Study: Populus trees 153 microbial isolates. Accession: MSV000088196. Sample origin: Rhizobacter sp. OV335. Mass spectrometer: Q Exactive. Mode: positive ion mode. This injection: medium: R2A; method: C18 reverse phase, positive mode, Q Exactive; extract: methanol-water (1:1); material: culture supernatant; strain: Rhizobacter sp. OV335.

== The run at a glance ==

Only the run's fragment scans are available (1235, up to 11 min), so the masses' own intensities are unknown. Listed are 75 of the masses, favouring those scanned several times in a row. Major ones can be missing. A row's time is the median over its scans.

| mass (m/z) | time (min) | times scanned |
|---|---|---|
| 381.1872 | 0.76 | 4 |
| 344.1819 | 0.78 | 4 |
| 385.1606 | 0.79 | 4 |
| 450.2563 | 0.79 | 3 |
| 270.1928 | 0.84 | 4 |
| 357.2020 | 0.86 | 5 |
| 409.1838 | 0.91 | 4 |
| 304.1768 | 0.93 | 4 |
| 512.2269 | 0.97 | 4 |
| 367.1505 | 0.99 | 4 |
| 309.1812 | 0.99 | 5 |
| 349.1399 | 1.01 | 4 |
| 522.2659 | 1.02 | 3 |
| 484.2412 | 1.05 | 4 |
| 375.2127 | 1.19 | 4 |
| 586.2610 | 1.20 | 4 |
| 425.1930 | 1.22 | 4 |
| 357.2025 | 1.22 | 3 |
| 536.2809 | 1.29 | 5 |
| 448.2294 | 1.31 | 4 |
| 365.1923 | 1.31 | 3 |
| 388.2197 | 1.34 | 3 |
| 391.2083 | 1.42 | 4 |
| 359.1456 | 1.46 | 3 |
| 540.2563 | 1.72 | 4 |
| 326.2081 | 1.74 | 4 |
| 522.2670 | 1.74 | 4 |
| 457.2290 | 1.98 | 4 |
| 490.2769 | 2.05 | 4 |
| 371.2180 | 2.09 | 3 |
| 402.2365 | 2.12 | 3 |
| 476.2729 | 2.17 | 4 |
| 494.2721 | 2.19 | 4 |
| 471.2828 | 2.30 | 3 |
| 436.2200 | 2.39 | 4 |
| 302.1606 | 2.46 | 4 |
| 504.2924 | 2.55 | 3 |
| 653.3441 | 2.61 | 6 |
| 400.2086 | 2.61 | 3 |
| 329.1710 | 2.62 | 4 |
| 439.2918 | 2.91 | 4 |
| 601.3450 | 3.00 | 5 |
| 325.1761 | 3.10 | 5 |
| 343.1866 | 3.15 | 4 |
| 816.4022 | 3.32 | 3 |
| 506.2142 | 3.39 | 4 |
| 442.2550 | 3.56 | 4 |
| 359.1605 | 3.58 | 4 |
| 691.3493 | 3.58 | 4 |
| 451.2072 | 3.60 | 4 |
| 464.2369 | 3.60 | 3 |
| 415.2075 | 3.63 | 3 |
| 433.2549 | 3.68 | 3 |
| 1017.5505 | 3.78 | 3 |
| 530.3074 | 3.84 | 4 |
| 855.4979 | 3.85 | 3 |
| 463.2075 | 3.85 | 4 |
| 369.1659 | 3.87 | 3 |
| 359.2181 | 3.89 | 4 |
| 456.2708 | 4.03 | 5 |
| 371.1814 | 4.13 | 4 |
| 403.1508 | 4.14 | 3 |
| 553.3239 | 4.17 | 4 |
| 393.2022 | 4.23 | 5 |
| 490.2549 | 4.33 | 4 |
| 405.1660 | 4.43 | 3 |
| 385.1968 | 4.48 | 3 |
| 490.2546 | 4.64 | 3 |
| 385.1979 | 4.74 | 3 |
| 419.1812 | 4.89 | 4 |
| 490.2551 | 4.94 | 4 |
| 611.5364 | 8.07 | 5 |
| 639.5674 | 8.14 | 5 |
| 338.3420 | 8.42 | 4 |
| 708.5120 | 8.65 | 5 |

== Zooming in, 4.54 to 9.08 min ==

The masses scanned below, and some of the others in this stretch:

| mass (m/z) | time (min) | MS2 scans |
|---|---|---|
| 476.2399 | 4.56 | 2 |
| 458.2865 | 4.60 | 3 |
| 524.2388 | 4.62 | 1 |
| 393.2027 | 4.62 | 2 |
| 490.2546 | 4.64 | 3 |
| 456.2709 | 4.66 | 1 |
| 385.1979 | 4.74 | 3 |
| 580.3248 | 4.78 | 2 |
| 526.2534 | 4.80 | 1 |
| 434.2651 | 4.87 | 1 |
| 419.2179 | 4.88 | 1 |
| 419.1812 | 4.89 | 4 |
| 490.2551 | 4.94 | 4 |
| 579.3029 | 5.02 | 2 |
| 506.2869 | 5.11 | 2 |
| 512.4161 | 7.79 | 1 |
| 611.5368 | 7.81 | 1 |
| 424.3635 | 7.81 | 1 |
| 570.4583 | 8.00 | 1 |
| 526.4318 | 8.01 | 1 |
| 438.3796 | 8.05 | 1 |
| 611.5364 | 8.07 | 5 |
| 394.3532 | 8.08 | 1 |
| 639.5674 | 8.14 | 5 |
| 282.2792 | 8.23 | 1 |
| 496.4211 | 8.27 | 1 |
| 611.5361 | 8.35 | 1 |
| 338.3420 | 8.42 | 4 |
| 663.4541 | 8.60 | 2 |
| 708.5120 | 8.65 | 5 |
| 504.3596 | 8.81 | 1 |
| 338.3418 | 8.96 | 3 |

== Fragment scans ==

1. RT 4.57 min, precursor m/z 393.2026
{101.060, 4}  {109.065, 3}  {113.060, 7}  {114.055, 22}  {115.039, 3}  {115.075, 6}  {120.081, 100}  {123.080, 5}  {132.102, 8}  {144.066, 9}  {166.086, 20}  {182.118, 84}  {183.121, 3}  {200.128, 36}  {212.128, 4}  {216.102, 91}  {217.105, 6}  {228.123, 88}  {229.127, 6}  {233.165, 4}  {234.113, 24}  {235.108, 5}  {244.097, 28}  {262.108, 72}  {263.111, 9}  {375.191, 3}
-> Ion C20H29N2O6+, likely [M+H]+ of C20H28N2O6; structure open. Estimated probability 0.99. Class: Carboxylic acids and derivatives.
Peaks: 113.060 C6H9O2+; 114.055 C5H8NO2+; 115.075 C6H11O2+; 123.080 C8H11O+; 132.102 C6H14NO2+; 144.066 C6H10NO3+; 166.086 C9H12NO2+; 182.118 C10H16NO2+; 200.128 C10H18NO3+; 212.128 C11H18NO3+; 216.102 C13H14NO2+; 228.123 C11H18NO4+; 234.113 C13H16NO3+; 235.108 C12H15N2O3+; 244.097 C14H14NO3+; 262.108 C14H16NO4+

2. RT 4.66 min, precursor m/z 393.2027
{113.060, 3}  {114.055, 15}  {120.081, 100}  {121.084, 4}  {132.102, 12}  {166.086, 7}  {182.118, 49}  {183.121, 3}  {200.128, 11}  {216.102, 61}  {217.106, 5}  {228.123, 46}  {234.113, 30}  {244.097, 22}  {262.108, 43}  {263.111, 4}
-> Ion C20H29N2O6+, likely [M+H]+ of C20H28N2O6; structure open. Estimated probability 0.99. Class: Carboxylic acids and derivatives.
Peaks: 114.055 C5H8NO2+; 132.102 C6H14NO2+; 166.086 C9H12NO2+; 182.118 C10H16NO2+; 200.128 C10H18NO3+; 216.102 C13H14NO2+; 228.123 C11H18NO4+; 234.113 C13H16NO3+; 244.097 C14H14NO3+; 262.108 C14H16NO4+

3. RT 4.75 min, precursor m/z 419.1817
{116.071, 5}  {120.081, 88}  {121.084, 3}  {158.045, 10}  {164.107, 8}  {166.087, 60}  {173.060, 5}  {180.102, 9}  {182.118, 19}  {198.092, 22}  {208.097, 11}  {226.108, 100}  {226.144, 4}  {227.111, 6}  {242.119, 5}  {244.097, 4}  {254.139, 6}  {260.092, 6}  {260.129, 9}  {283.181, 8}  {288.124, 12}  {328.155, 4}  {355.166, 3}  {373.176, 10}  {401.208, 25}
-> Ion C21H27N2O7+, likely [M+H]+ of C21H26N2O7; structure open. Estimated probability 0.84. Class: Carboxylic acids and derivatives.
Peaks: 116.071 C5H10NO2+; 158.045 C6H8NO4+; 164.107 C10H14NO+; 166.087 C9H12NO2+; 173.060 C11H9O2+; 180.102 C10H14NO2+; 182.118 C10H16NO2+; 198.092 C13H12NO+; 208.097 C11H14NO3+; 226.108 C11H16NO4+; 242.119 C15H16NO2+; 254.139 C13H20NO4+; 260.092 C14H14NO4+; 260.129 C15H18NO3+; 283.181 C18H23N2O+; 288.124 C16H18NO4+; 328.155 C19H22NO4+ (C2H5NO3 lost); 373.176 C20H25N2O5+ (CH2O2 lost)

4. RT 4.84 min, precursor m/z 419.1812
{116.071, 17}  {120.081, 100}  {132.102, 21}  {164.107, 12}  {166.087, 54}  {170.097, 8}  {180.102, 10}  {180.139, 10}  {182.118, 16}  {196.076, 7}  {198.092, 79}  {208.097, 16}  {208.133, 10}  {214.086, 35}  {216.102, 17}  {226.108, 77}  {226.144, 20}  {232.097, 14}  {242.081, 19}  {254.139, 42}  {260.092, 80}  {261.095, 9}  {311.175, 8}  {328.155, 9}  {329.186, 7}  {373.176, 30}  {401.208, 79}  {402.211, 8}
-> Ion formula probably C21H27N2O7+. Estimated probability 0.72.
Peaks: 116.071 C5H10NO2+; 132.102 C6H14NO2+; 164.107 C10H14NO+; 166.087 C9H12NO2+; 170.097 C12H12N+; 180.102 C10H14NO2+; 180.139 C11H18NO+; 182.118 C10H16NO2+; 196.076 C13H10NO+; 198.092 C13H12NO+; 208.097 C11H14NO3+; 208.133 C12H18NO2+; 214.086 C13H12NO2+; 216.102 C13H14NO2+; 226.108 C11H16NO4+; 226.144 C12H20NO3+; 232.097 C13H14NO3+; 242.081 C14H12NO3+; 254.139 C13H20NO4+; 260.092 C14H14NO4+; 311.175 C19H23N2O2+; 328.155 C19H22NO4+ (C2H5NO3 lost); 329.186 C19H25N2O3+ (C2H2O4 lost); 373.176 C20H25N2O5+ (CH2O2 lost)

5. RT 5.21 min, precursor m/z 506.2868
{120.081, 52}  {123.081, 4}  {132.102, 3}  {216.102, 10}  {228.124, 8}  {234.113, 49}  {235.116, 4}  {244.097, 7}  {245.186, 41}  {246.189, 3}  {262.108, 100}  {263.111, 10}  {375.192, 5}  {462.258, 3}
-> Ion C26H40N3O7+, likely [M+H]+ of C26H39N3O7; structure open. Estimated probability 0.91. Class: Polypeptides.
Peaks: 216.102 C13H14NO2+; 228.124 C11H18NO4+; 234.113 C13H16NO3+; 244.097 C14H14NO3+; 245.186 C12H25N2O3+; 262.108 C14H16NO4+; 375.192 C20H27N2O5+

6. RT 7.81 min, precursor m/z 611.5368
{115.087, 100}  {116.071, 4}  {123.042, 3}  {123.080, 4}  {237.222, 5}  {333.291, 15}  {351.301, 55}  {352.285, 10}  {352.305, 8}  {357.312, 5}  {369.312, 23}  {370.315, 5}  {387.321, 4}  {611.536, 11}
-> Ion C36H71N2O5+, likely [M+H]+ of C36H70N2O5; structure open. Estimated probability 0.99. Class: Carboxylic acids and derivatives.
Ranked candidates for C36H70N2O5 [M+H]+: CCCCCCCCCCCCCC(CC(=O)NC(CCCN)C(=O)O)OC(=O)CCCCCCCCCCCC(C)C (in silico) (8%); CCCCCCCCCCCCCCC(=O)OC(CCCCCCCCCCCCC)CC(=O)NC(CCCN)C(=O)O (in silico) (3%); CC(C)CCCCCCCCCCCC(=O)OC(CCCCCCCCCCC(C)C)CC(=O)NC(CCCN)C(=O)O (in silico) (3%); something else (86%)
Peaks: 115.087 C5H11N2O+; 116.071 C5H10NO2+; 237.222 C16H29O+; 333.291 C21H37N2O+; 351.301 C21H39N2O2+; 352.285 C21H38NO3+; 357.312 C20H41N2O3+; 369.312 C21H41N2O3+; 611.536 precursor

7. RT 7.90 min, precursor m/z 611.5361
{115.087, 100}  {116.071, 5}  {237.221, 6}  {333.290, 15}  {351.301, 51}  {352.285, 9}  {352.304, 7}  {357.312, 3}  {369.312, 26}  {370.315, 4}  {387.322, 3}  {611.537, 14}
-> Ion C36H71N2O5+, likely [M+H]+ of C36H70N2O5; structure open. Estimated probability 1.00. Class: Carboxylic acids and derivatives.
Ranked candidates for C36H70N2O5 [M+H]+: CCCCCCCCCCCCCC(CC(=O)NC(CCCN)C(=O)O)OC(=O)CCCCCCCCCCCC(C)C (in silico) (8%); CCCCCCCCCCCCCCC(=O)OC(CCCCCCCCCCCCC)CC(=O)NC(CCCN)C(=O)O (in silico) (3%); CC(C)CCCCCCCCCCCC(=O)OC(CCCCCCCCCCC(C)C)CC(=O)NC(CCCN)C(=O)O (in silico) (3%); something else (86%)
Peaks: 115.087 C5H11N2O+; 116.071 C5H10NO2+; 237.221 C16H29O+; 333.290 C21H37N2O+; 351.301 C21H39N2O2+; 352.285 C21H38NO3+; 369.312 C21H41N2O3+; 611.537 precursor

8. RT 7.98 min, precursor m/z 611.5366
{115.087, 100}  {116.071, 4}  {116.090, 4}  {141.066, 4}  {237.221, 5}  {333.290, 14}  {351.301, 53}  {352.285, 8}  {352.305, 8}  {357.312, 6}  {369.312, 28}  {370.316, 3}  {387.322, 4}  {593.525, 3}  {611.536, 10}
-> Ion C36H71N2O5+, likely [M+H]+ of C36H70N2O5; structure open. Estimated probability 1.00. Class: Carboxylic acids and derivatives.
Ranked candidates for C36H70N2O5 [M+H]+: CCCCCCCCCCCCCC(CC(=O)NC(CCCN)C(=O)O)OC(=O)CCCCCCCCCCCC(C)C (in silico) (8%); CCCCCCCCCCCCCCC(=O)OC(CCCCCCCCCCCCC)CC(=O)NC(CCCN)C(=O)O (in silico) (3%); CC(C)CCCCCCCCCCCC(=O)OC(CCCCCCCCCCC(C)C)CC(=O)NC(CCCN)C(=O)O (in silico) (3%); something else (86%)
Peaks: 115.087 C5H11N2O+; 141.066 C6H9N2O2+; 237.221 C16H29O+; 333.290 C21H37N2O+; 351.301 C21H39N2O2+; 352.285 C21H38NO3+; 357.312 C20H41N2O3+; 369.312 C21H41N2O3+; 611.536 precursor

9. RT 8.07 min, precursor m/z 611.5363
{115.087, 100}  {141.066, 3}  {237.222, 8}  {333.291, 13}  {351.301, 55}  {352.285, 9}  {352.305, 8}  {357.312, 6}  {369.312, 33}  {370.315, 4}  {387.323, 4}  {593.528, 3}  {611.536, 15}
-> Ion C36H71N2O5+, likely [M+H]+ of C36H70N2O5; structure open. Estimated probability 1.00. Class: Carboxylic acids and derivatives.
Ranked candidates for C36H70N2O5 [M+H]+: CCCCCCCCCCCCCC(CC(=O)NC(CCCN)C(=O)O)OC(=O)CCCCCCCCCCCC(C)C (in silico) (8%); CCCCCCCCCCCCCCC(=O)OC(CCCCCCCCCCCCC)CC(=O)NC(CCCN)C(=O)O (in silico) (3%); CC(C)CCCCCCCCCCCC(=O)OC(CCCCCCCCCCC(C)C)CC(=O)NC(CCCN)C(=O)O (in silico) (3%); something else (86%)
Peaks: 115.087 C5H11N2O+; 237.222 C16H29O+; 333.291 C21H37N2O+; 351.301 C21H39N2O2+; 352.285 C21H38NO3+; 357.312 C20H41N2O3+; 369.312 C21H41N2O3+; 387.323 C21H43N2O4+; 611.536 precursor

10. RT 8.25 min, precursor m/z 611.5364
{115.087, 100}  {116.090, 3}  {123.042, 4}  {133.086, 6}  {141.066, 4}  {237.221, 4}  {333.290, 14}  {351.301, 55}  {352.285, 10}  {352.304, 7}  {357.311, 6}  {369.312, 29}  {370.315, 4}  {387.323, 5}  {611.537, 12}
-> Ion C36H71N2O5+, likely [M+H]+ of C36H70N2O5; structure open. Estimated probability 1.00. Class: Carboxylic acids and derivatives.
Ranked candidates for C36H70N2O5 [M+H]+: CCCCCCCCCCCCCC(CC(=O)NC(CCCN)C(=O)O)OC(=O)CCCCCCCCCCCC(C)C (in silico) (8%); CCCCCCCCCCCCCCC(=O)OC(CCCCCCCCCCCCC)CC(=O)NC(CCCN)C(=O)O (in silico) (3%); CC(C)CCCCCCCCCCCC(=O)OC(CCCCCCCCCCC(C)C)CC(=O)NC(CCCN)C(=O)O (in silico) (3%); something else (86%)
Peaks: 115.087 C5H11N2O+; 237.221 C16H29O+; 333.290 C21H37N2O+; 351.301 C21H39N2O2+; 352.285 C21H38NO3+; 357.311 C20H41N2O3+; 369.312 C21H41N2O3+; 387.323 C21H43N2O4+; 611.537 precursor

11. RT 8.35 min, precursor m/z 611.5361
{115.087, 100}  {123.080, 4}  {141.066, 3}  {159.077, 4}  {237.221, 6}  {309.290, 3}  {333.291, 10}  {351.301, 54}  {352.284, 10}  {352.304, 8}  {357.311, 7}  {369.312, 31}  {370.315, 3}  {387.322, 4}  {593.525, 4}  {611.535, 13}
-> Ion C36H71N2O5+, likely [M+H]+ of C36H70N2O5; structure open. Estimated probability 0.99. Class: Carboxylic acids and derivatives.
Ranked candidates for C36H70N2O5 [M+H]+: CCCCCCCCCCCCCC(CC(=O)NC(CCCN)C(=O)O)OC(=O)CCCCCCCCCCCC(C)C (in silico) (8%); CCCCCCCCCCCCCCC(=O)OC(CCCCCCCCCCCCC)CC(=O)NC(CCCN)C(=O)O (in silico) (3%); CC(C)CCCCCCCCCCCC(=O)OC(CCCCCCCCCCC(C)C)CC(=O)NC(CCCN)C(=O)O (in silico) (3%); something else (86%)
Peaks: 115.087 C5H11N2O+; 237.221 C16H29O+; 333.291 C21H37N2O+; 351.301 C21H39N2O2+; 352.284 C21H38NO3+; 357.311 C20H41N2O3+; 369.312 C21H41N2O3+; 387.322 C21H43N2O4+; 611.535 precursor

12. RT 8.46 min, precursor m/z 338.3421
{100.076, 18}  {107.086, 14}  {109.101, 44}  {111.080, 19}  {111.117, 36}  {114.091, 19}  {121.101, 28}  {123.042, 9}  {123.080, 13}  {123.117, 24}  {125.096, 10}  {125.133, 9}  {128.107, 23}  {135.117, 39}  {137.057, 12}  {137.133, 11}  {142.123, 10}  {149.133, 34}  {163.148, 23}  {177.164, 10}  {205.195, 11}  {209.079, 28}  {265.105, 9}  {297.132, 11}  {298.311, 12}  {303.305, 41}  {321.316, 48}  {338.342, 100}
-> [M+H]+ of C22H43NO. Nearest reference: FA 22:1 amide; the fit is partial. Compound class: fatty acid amide.
Peaks: 100.076 C5H10NO+; 107.086 C8H11+; 109.101 C8H13+; 111.117 C8H15+; 114.091 C6H12NO+; 121.101 C9H13+; 123.117 C9H15+; 125.096 C8H13O+; 128.107 C7H14NO+; 135.117 C10H15+; 137.133 C10H17+; 142.123 C8H16NO+; 149.133 C11H17+; 163.148 C12H19+; 177.164 C13H21+; 303.305 C22H39+ (H2O + NH3 lost); 321.316 C22H41O+ (NH3 lost); 338.342 precursor

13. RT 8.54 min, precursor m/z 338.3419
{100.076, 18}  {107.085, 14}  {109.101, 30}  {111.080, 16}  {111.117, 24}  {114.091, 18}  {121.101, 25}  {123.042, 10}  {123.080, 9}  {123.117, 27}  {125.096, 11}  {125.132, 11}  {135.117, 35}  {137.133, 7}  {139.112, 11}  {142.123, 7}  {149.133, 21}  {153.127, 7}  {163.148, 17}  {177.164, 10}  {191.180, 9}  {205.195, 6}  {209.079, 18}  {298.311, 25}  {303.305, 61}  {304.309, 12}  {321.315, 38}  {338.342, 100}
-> [M+H]+ of C22H43NO. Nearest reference: FA 22:1 amide; the fit is partial. Belongs to fatty acid amide.
Peaks: 100.076 C5H10NO+; 107.085 C8H11+; 109.101 C8H13+; 111.117 C8H15+; 114.091 C6H12NO+; 121.101 C9H13+; 123.117 C9H15+; 125.096 C8H13O+; 135.117 C10H15+; 137.133 C10H17+; 139.112 C9H15O+; 142.123 C8H16NO+; 149.133 C11H17+; 153.127 C10H17O+; 163.148 C12H19+; 177.164 C13H21+; 303.305 C22H39+ (H2O + NH3 lost); 321.315 C22H41O+ (NH3 lost); 338.342 precursor

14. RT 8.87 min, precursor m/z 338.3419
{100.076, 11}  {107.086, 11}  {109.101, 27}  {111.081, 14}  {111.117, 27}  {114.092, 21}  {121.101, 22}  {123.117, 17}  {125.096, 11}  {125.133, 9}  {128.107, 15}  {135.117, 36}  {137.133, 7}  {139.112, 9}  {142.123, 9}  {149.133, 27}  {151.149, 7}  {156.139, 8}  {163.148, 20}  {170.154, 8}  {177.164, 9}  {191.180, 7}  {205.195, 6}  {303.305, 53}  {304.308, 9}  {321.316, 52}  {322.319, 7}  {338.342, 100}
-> [M+H]+ of FA 22:1 amide, C22H43NO; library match, given at the level the spectrum supports. Double-bond position and branching are not determined. Class: fatty acid amide.
Peaks: 109.101 C8H13+; 111.117 C8H15+; 114.092 C6H12NO+; 121.101 C9H13+; 123.117 C9H15+; 125.133 C9H17+; 128.107 C7H14NO+; 135.117 C10H15+; 137.133 C10H17+; 139.112 C9H15O+; 142.123 C8H16NO+; 149.133 C11H17+; 151.149 C11H19+; 156.139 C9H18NO+; 163.148 C12H19+; 170.154 C10H20NO+; 177.164 C13H21+; 303.305 C22H39+ (H2O + NH3 lost); 321.316 C22H41O+ (NH3 lost); 338.342 precursor

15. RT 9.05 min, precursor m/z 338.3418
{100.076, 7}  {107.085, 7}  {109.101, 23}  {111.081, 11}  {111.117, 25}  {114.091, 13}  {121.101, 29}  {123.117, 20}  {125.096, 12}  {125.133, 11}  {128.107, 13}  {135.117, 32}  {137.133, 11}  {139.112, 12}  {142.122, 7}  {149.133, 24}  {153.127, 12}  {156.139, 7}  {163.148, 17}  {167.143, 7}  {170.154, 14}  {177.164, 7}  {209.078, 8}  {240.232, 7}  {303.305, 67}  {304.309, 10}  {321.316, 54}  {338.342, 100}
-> Level 3: C22H43NO | [M+H]+ | FA 22:1 amide or isomer. (fatty acid amide).
Peaks: 100.076 C5H10NO+; 107.085 C8H11+; 109.101 C8H13+; 111.117 C8H15+; 114.091 C6H12NO+; 121.101 C9H13+; 123.117 C9H15+; 125.096 C8H13O+; 128.107 C7H14NO+; 135.117 C10H15+; 137.133 C10H17+; 139.112 C9H15O+; 142.122 C8H16NO+; 149.133 C11H17+; 153.127 C10H17O+; 156.139 C9H18NO+; 163.148 C12H19+; 167.143 C11H19O+; 170.154 C10H20NO+; 177.164 C13H21+; 303.305 C22H39+ (H2O + NH3 lost); 321.316 C22H41O+ (NH3 lost); 338.342 precursor

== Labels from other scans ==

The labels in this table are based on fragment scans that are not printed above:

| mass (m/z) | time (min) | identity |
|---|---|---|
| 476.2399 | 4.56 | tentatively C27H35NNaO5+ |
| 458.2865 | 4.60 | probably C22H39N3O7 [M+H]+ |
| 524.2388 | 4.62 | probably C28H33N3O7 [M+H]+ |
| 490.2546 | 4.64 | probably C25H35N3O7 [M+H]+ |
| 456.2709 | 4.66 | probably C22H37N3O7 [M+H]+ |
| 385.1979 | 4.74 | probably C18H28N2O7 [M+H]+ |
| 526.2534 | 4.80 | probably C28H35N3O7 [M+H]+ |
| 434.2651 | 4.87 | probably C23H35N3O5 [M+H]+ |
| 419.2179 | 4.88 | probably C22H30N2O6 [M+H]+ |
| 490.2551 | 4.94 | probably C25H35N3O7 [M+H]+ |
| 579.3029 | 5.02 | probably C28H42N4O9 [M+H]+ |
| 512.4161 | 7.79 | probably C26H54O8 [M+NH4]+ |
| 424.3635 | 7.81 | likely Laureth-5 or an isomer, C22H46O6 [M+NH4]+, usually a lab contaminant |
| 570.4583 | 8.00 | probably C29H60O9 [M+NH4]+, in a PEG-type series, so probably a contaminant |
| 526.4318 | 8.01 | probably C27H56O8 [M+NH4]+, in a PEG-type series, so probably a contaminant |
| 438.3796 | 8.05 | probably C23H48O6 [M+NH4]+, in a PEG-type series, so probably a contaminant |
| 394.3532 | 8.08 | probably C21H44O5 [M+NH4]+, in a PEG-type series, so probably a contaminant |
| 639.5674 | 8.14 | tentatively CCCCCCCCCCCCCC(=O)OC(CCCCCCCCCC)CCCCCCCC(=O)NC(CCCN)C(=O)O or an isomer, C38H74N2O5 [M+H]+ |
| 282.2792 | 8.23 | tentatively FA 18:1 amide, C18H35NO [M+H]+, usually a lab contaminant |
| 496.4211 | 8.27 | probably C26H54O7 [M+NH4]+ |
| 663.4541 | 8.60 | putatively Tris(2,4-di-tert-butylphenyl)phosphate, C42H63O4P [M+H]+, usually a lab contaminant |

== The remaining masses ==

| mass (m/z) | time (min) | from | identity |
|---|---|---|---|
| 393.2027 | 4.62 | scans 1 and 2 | probably C20H28N2O6 [M+H]+ |
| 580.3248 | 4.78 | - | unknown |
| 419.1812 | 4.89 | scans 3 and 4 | probably C21H26N2O7 [M+H]+ |
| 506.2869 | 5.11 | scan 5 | probably C26H39N3O7 [M+H]+ |
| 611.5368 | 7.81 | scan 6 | probably C36H70N2O5 [M+H]+ |
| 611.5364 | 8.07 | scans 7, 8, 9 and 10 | probably C36H70N2O5 [M+H]+ |
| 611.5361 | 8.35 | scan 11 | probably C36H70N2O5 [M+H]+ |
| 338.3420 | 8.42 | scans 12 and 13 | tentatively FA 22:1 amide or an isomer, C22H43NO [M+H]+, usually a lab contaminant |
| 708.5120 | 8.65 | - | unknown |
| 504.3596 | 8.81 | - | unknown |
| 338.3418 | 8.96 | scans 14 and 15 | putatively FA 22:1 amide, C22H43NO [M+H]+, usually a lab contaminant |